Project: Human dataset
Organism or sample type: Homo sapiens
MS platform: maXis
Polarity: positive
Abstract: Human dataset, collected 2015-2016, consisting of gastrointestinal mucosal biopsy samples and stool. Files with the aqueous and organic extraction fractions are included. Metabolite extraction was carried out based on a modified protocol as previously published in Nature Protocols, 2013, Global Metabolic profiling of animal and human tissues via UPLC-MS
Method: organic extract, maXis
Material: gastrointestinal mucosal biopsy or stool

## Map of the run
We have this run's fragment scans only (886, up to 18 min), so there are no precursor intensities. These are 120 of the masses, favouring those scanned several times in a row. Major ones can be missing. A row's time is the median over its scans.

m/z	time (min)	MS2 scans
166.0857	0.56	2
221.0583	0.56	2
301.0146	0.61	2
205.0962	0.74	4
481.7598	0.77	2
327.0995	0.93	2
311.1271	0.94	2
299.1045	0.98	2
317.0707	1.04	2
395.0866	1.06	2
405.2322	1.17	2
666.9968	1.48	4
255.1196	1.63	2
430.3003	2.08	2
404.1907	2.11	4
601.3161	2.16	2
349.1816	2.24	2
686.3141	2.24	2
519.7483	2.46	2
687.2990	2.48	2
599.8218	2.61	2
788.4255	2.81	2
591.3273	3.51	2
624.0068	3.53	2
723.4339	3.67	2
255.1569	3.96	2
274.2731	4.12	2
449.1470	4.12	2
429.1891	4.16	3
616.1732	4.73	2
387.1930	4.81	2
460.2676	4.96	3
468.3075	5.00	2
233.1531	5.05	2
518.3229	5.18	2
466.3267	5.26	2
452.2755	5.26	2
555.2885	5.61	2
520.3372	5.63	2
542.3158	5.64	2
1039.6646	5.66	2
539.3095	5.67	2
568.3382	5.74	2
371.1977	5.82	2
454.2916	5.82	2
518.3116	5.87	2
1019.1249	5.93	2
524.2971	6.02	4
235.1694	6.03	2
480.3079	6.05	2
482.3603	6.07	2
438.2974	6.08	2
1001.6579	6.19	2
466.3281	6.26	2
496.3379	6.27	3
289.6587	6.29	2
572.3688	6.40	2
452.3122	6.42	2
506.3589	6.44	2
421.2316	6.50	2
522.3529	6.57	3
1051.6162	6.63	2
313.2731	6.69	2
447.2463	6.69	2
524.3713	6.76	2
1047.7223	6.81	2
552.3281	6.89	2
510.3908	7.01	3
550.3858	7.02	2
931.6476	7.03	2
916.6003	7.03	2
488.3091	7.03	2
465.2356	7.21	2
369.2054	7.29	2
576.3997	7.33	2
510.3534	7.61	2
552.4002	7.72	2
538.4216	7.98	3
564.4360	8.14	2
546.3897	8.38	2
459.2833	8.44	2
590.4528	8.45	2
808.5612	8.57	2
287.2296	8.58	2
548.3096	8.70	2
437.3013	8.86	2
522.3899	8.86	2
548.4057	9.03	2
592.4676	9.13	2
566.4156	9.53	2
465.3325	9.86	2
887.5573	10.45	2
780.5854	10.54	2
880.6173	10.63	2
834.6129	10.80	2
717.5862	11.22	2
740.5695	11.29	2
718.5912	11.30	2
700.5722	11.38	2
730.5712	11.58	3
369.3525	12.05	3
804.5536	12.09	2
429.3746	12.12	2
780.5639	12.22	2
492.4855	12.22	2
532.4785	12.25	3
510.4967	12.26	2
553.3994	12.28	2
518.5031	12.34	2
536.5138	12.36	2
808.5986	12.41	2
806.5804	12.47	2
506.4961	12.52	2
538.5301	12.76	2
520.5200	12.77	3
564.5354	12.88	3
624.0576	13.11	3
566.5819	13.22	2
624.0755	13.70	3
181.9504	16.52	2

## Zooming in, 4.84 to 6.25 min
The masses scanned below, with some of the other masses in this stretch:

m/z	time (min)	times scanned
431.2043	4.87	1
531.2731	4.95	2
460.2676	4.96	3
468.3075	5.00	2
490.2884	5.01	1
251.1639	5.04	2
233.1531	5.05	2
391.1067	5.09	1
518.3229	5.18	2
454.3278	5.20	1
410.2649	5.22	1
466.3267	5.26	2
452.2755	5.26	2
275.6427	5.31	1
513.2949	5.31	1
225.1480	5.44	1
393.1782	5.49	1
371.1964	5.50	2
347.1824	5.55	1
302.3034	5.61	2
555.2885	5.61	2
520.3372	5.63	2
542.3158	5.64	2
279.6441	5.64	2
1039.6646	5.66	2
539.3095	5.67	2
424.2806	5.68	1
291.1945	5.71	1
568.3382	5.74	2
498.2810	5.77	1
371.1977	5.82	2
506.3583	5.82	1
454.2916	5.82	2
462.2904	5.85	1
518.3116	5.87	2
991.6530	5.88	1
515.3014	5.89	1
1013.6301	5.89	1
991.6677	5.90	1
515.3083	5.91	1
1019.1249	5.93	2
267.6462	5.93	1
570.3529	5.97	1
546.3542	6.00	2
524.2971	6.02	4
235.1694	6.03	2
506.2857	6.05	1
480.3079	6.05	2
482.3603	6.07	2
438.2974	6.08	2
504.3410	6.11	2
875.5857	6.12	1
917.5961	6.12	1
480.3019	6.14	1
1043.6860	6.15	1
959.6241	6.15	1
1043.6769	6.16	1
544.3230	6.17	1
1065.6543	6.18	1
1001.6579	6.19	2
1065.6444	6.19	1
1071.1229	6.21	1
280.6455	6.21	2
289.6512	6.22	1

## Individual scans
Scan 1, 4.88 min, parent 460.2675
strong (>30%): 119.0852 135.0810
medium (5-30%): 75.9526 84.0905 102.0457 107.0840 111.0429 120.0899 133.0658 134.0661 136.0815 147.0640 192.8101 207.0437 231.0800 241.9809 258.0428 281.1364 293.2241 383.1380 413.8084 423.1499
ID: The ion is C26H38NO6+.
Assigned peaks: 111.0429 = C6H7O2+; 119.0852 = C9H11+; 147.0640 = C6H11O4+; 231.0800 = C17H11O+; 281.1364 = C15H21O5+; 293.2241 = C22H29+

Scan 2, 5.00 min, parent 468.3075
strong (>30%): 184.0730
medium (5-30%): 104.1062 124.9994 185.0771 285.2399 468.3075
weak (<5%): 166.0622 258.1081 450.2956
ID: Level 3: LPC 14:0 | C22H46NO7P | [M+H]+.
Assigned peaks: 104.1062 = C5H14NO+; 124.9994 = C2H6O4P+; 184.0730 = C5H15NO4P+; 258.1081 = C8H21NO6P+; 285.2399 = C17H33O3+; 450.2956 = C22H45NO6P+ (loss of H2O); 468.3075 = C22H47NO7P+ precursor

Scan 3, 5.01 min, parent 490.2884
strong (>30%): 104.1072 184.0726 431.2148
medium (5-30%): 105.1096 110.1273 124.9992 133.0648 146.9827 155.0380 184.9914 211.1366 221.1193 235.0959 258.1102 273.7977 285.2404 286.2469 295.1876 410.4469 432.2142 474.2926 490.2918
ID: Elutes with scan 2, and the two masses fit one molecule, C22H46NO7P, as [M+H]+ there and [M+Na]+ here. The ion is then C22H46NNaO7P+.
Assigned peaks: 104.1072 = C5H14NO+; 133.0648 = C9H9O+; 146.9827 = C4H4O4P+; 235.0959 = C13H15O4+; 285.2404 = C17H33O3+; 295.1876 = C15H28NaO4+; 431.2148 = C19H37NaO7P+ (loss of C3H9N); 490.2918 = C22H46NNaO7P+ precursor

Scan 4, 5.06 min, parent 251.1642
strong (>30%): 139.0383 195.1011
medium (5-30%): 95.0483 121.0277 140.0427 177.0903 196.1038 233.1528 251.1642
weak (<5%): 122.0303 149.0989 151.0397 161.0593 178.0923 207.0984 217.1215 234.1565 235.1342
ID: [M+H]+ of C15H22O3, probably 3,5-Di-Tert-Butyl-4-Hydroxybenzoic Acid, CC(C)(C)c1cc(C(=O)O)cc(C(C)(C)C)c1O.
Candidates for C15H22O3 [M+H]+, with the chance of each: 3,5-Di-Tert-Butyl-4-Hydroxybenzoic Acid, CC(C)(C)c1cc(C(=O)O)cc(C(C)(C)C)c1O, p=0.71; not listed, p=0.29
Assigned peaks: 95.0483 = C6H7O+; 121.0277 = C7H5O2+; 139.0383 = C7H7O3+; 177.0903 = C11H13O2+ (loss of C4H10O); 195.1011 = C11H15O3+ (loss of C4H8); 217.1215 = C14H17O2+; 233.1528 = C15H21O2+ (loss of H2O); 251.1642 = C15H23O3+ precursor

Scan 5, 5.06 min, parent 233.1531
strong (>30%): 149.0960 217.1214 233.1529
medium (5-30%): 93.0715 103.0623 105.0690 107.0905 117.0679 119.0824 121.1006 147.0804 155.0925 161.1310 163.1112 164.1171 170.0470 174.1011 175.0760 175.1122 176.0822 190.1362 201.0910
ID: Elutes with scan 4, and together they fit one molecule, C15H22O3, as [M+H]+ there and [M+H-H2O]+ here. That would make the ion C15H21O2+.
Assigned peaks: 105.0690 = C8H9+; 121.1006 = C9H13+; 147.0804 = C10H11O+ (loss of C5H10O); 149.0960 = C10H13O+ (loss of C5H8O); 161.1310 = C12H17+ (loss of C3H4O2); 163.1112 = C11H15O+ (loss of C4H6O); 176.0822 = C11H12O2+•; 217.1214 = C14H17O2+ (loss of CH4); 233.1529 = C15H21O2+ precursor

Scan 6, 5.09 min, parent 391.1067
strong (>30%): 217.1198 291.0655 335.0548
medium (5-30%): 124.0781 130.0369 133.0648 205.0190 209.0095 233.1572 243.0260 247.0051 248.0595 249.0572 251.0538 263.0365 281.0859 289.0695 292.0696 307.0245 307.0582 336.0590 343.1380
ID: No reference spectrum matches. Candidate ion formulas, none certain: C17H19N4O5S+, score 0.16.

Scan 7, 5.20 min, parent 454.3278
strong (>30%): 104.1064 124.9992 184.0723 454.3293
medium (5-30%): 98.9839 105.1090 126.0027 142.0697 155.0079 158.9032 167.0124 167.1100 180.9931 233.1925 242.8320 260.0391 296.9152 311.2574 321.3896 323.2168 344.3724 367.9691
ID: Ion C22H49NO6P+, likely [M+H]+ of C22H48NO6P; structure open. Class: Glycerophospholipids.
Assigned peaks: 98.9839 = H4O4P+; 104.1064 = C5H14NO+; 124.9992 = C2H6O4P+; 184.0723 = C5H15NO4P+; 311.2574 = C19H35O3+; 454.3293 = C22H49NO6P+ precursor

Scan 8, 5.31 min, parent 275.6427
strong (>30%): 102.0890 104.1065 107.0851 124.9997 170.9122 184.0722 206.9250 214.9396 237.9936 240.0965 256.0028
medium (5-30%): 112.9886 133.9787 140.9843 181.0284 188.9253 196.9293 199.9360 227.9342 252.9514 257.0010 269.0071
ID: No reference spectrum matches. Formula: undetermined.

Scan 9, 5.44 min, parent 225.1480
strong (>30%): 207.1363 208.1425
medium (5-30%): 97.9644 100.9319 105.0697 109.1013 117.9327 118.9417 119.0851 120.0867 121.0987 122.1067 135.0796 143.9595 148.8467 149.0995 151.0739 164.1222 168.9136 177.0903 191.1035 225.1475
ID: The ion is C13H21O3+.
Assigned peaks: 105.0697 = C8H9+; 109.1013 = C8H13+; 119.0851 = C9H11+; 135.0796 = C9H11O+ (loss of C4H10O2); 151.0739 = C9H11O2+ (loss of C4H10O); 177.0903 = C11H13O2+; 207.1363 = C13H19O2+ (loss of H2O); 225.1475 = C13H21O3+ precursor

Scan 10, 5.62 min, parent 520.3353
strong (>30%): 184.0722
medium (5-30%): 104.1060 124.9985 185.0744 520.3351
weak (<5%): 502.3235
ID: The ion is C26H51NO7P+.
Assigned peaks: 104.1060 = C5H14NO+; 124.9985 = C2H6O4P+; 184.0722 = C5H15NO4P+; 520.3351 = C26H51NO7P+ precursor

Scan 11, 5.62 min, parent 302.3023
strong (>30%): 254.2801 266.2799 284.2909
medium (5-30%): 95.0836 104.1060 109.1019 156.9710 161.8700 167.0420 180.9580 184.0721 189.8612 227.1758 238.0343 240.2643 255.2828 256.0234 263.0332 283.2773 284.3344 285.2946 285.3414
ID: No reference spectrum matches. Formula: undetermined. Losses from the precursor: H2O to 284.2909, 2 H2O to 266.2799.

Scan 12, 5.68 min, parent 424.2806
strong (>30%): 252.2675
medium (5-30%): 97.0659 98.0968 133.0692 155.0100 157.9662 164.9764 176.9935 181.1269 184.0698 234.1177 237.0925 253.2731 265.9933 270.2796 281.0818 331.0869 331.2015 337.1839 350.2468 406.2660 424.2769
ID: Best ion formula, uncertain: C20H43NO6P+.
Assigned peaks: 98.0968 = C6H12N+; 155.0100 = C3H8O5P+; 176.9935 = C5H6O5P+; 252.2675 = C17H34N+; 270.2796 = C17H36NO+; 331.2015 = C17H32O4P+; 424.2769 = C20H43NO6P+ precursor

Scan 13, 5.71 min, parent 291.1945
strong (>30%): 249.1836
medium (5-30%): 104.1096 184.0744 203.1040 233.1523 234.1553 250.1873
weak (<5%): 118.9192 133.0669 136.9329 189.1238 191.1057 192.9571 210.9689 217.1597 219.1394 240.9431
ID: The ion is C18H27O3+. This scan alone may not settle the call.
Assigned peaks: 191.1057 = C12H15O2+; 233.1523 = C15H21O2+ (loss of C3H6O); 249.1836 = C16H25O2+ (loss of C2H2O)

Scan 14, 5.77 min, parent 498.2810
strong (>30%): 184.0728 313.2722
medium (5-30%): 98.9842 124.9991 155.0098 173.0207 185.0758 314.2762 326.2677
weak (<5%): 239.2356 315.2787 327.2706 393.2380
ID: Tentatively the lipid LPS 16:0 (C22H44NO9P, [M+H]+).
Assigned peaks: 98.9842 = H4O4P+; 124.9991 = C2H6O4P+; 155.0098 = C3H8O5P+; 173.0207 = C3H10O6P+; 184.0728 = C5H15NO4P+; 239.2356 = C16H31O+; 313.2722 = C19H37O3+; 326.2677 = C19H36NO3+

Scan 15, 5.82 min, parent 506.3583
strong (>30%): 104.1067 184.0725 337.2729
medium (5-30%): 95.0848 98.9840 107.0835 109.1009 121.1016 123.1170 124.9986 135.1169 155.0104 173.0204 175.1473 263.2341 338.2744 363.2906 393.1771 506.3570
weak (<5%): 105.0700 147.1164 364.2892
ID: Tentatively the lipid LPE O-21:2 (C26H52NO6P, [M+H]+).
Assigned peaks: 95.0848 = C7H11+; 98.9840 = H4O4P+; 104.1067 = C5H14NO+; 105.0700 = C8H9+; 109.1009 = C8H13+; 121.1016 = C9H13+; 123.1170 = C9H15+; 124.9986 = C2H6O4P+; 135.1169 = C10H15+; 147.1164 = C11H15+; 155.0104 = C3H8O5P+; 173.0204 = C3H10O6P+; 175.1473 = C13H19+; 184.0725 = C5H15NO4P+; 337.2729 = C21H37O3+; 506.3570 = C26H53NO6P+ precursor

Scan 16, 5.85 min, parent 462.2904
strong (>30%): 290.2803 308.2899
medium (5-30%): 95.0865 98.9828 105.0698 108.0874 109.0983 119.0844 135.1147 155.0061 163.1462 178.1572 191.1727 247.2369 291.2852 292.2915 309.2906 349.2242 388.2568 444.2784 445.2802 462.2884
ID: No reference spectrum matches. Formula: undetermined. Losses from the precursor: H2O to 444.2784. Fragments with one fitting formula: 119.0844 C9H11+, 105.0698 C8H9+.

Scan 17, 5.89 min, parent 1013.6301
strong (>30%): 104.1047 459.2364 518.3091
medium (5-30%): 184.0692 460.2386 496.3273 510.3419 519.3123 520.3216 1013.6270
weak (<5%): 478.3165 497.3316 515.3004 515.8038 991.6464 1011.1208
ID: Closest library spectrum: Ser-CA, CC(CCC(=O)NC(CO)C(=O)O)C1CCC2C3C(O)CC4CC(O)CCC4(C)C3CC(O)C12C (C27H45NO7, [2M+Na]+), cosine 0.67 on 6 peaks; too weak to name it. Formula: undetermined.

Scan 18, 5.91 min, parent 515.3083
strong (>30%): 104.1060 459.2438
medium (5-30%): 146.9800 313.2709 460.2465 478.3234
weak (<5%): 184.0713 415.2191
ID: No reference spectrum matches. Formula: undetermined. Losses from the precursor: C4H8 to 459.2438. Fragments with one fitting formula: 104.1060 C5H14NO+. Often a marker: 104.1060 (choline); isomers are possible.

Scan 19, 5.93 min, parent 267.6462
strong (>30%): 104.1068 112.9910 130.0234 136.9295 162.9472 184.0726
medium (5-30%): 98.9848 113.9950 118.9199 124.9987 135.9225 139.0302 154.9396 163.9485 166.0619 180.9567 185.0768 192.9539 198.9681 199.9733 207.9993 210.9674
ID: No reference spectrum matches. Formula: undetermined.

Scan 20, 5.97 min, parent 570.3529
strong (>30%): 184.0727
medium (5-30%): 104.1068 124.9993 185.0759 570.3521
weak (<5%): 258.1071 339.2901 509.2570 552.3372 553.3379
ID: Level 3: LPC 22:5 | C30H52NO7P | [M+H]+.
Assigned peaks: 104.1068 = C5H14NO+; 124.9993 = C2H6O4P+; 184.0727 = C5H15NO4P+; 570.3521 = C30H53NO7P+ precursor

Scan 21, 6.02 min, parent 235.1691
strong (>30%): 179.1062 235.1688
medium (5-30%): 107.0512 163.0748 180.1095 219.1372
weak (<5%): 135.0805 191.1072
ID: [M+H]+ of C15H22O2, probably 3,5-Ditert-butyl-4-hydroxybenzaldehyde, CC(C)(C)c1cc(C=O)cc(C(C)(C)C)c1O.
Candidates for C15H22O2 [M+H]+, with the chance of each: 3,5-Ditert-butyl-4-hydroxybenzaldehyde, CC(C)(C)c1cc(C=O)cc(C(C)(C)C)c1O, p=0.88; 3,5-Di-tert-butylsalicylaldehyde, CC(C)(C)c1cc(C=O)c(O)c(C(C)(C)C)c1, p=0.05; not listed, p=0.07
Assigned peaks: 163.0748 = C10H11O2+ (loss of C5H12); 179.1062 = C11H15O2+ (loss of C4H8); 219.1372 = C14H19O2+ (loss of CH4); 235.1688 = C15H23O2+ precursor

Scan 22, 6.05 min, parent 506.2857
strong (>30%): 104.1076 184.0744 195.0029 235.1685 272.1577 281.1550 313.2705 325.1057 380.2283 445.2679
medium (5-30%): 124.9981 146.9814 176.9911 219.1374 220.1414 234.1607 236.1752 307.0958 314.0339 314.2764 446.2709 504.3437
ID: The ion is C24H45NO8P+. This scan alone may not settle the call.

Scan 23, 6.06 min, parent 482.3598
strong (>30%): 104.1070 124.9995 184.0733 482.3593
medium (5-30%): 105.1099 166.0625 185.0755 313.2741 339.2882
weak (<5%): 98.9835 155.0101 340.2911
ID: Likely the lipid LPC O-16:0 (C24H52NO6P, [M+H]+).
Assigned peaks: 98.9835 = H4O4P+; 104.1070 = C5H14NO+; 124.9995 = C2H6O4P+; 166.0625 = C5H13NO3P+; 184.0733 = C5H15NO4P+; 313.2741 = C19H37O3+; 339.2882 = C21H39O3+; 482.3593 = C24H53NO6P+ precursor

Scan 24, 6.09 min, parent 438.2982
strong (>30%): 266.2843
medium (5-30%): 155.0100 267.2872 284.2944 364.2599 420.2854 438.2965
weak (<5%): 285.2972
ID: [M+H]+ of LPE O-16:1, C21H44NO6P; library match, given at the level the spectrum supports.
Assigned peaks: 155.0100 = C3H8O5P+; 266.2843 = C18H36N+; 284.2944 = C18H38NO+; 364.2599 = C18H39NO4P+ (loss of C3H6O2); 420.2854 = C21H43NO5P+ (loss of H2O); 438.2965 = C21H45NO6P+ precursor

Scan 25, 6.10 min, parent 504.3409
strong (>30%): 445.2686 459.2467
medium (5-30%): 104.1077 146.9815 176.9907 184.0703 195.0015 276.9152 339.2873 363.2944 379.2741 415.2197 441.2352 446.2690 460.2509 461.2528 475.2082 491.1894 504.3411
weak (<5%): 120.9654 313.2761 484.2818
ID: Elutes with scan 23, and together they fit one molecule, C24H52NO6P, as [M+H]+ there and [M+Na]+ here. That would make the ion C24H52NNaO6P+.
Assigned peaks: 146.9815 = C2H5NaO4P+; 176.9907 = C3H7NaO5P+; 195.0015 = C3H9NaO6P+; 445.2686 = C21H43NaO6P+ (loss of C3H9N); 504.3411 = C24H52NNaO6P+ precursor

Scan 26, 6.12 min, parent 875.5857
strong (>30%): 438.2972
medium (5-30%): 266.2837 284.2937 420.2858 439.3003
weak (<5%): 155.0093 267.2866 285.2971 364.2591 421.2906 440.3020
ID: Elutes with scan 24, and together they fit one molecule, C21H44NO6P, as [M+H]+ there and [2M+H]+ here. That would make the ion C42H89N2O12P2+.
Assigned peaks: 155.0093 = C3H8O5P+; 266.2837 = C18H36N+; 284.2937 = C18H38NO+

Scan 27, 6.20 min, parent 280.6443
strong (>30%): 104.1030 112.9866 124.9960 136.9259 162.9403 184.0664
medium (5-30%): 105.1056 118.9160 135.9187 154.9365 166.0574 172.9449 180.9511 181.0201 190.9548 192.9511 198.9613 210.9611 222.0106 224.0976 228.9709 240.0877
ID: Reads as inorganic or metal-containing ion.

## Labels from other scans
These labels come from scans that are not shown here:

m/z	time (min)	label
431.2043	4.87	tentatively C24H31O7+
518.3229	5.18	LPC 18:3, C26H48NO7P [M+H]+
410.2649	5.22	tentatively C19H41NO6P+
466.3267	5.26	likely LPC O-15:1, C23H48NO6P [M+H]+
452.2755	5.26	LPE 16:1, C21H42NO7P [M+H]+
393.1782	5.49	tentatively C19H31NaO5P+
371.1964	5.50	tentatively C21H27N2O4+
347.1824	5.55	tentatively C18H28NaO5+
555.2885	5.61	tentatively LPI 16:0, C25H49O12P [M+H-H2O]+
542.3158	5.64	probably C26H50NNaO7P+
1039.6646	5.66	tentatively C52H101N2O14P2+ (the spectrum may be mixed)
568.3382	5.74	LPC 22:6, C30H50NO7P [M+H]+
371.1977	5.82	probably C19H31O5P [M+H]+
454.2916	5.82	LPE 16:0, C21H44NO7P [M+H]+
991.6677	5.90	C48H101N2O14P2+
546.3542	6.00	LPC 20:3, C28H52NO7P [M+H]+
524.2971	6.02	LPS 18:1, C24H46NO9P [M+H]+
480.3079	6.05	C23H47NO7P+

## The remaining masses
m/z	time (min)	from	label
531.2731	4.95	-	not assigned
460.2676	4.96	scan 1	C26H38NO6+
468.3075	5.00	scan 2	LPC 14:0, C22H46NO7P [M+H]+
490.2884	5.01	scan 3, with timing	probably [M+Na]+ of the molecule that gives 468.3075 (LPC 14:0)
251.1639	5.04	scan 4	likely 3,5-Di-Tert-Butyl-4-Hydroxybenzoic Acid, C15H22O3 [M+H]+, usually a lab contaminant
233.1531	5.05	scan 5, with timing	probably [M+H-H2O]+ of the molecule that gives 251.1639 (likely 3,5-Di-Tert-Butyl-4-Hydroxybenzoic Acid), usually a lab contaminant
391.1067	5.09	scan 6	not assigned
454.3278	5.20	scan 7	probably C22H48NO6P [M+H]+
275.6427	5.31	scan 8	not assigned
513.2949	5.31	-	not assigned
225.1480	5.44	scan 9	C13H21O3+
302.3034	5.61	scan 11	not assigned
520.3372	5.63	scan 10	C26H51NO7P+
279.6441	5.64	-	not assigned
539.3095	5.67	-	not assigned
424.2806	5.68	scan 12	tentatively C20H43NO6P+
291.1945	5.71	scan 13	probably C18H27O3+
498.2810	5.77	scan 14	tentatively LPS 16:0, C22H44NO9P [M+H]+
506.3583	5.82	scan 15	tentatively LPE O-21:2, C26H52NO6P [M+H]+
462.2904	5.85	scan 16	not assigned
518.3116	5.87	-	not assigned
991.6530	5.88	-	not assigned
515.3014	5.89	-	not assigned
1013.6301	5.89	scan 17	not assigned
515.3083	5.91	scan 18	not assigned
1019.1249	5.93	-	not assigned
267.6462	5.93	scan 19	not assigned
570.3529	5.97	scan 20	LPC 22:5, C30H52NO7P [M+H]+
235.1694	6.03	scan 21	likely 3,5-Ditert-butyl-4-hydroxybenzaldehyde, C15H22O2 [M+H]+, usually a lab contaminant
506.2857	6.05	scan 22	probably C24H45NO8P+
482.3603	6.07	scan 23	likely LPC O-16:0, C24H52NO6P [M+H]+
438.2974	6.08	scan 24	putatively LPE O-16:1, C21H44NO6P [M+H]+
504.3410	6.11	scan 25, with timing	probably [M+Na]+ of the molecule that gives 482.3603 (likely LPC O-16:0)
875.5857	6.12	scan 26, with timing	probably [2M+H]+ of the molecule that gives 438.2974 (putatively LPE O-16:1)
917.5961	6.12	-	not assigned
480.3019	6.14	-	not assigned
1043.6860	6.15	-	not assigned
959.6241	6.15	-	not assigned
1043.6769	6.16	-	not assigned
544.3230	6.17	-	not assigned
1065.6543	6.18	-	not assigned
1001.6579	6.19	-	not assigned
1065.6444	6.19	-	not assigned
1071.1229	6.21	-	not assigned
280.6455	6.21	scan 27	probably an inorganic or metal-containing ion
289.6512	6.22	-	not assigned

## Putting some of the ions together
- At 5.00 min, 2 masses probably come from one molecule, LPC 14:0 (C22H46NO7P): 468.3075 [M+H]+ and 490.2884 [M+Na]+.
- At 5.04 min, 2 masses probably come from one molecule, likely 3,5-Di-Tert-Butyl-4-Hydroxybenzoic Acid (C15H22O3), usually a lab contaminant: 251.1639 [M+H]+ and 233.1531 [M+H-H2O]+.
- At 6.07 min, 2 masses probably come from one molecule, likely LPC O-16:0 (C24H52NO6P): 482.3603 [M+H]+ and 504.3410 [M+Na]+.
- At 6.08 min, 2 masses probably come from one molecule, putatively LPE O-16:1 (C21H44NO6P): 438.2974 [M+H]+ and 875.5857 [2M+H]+.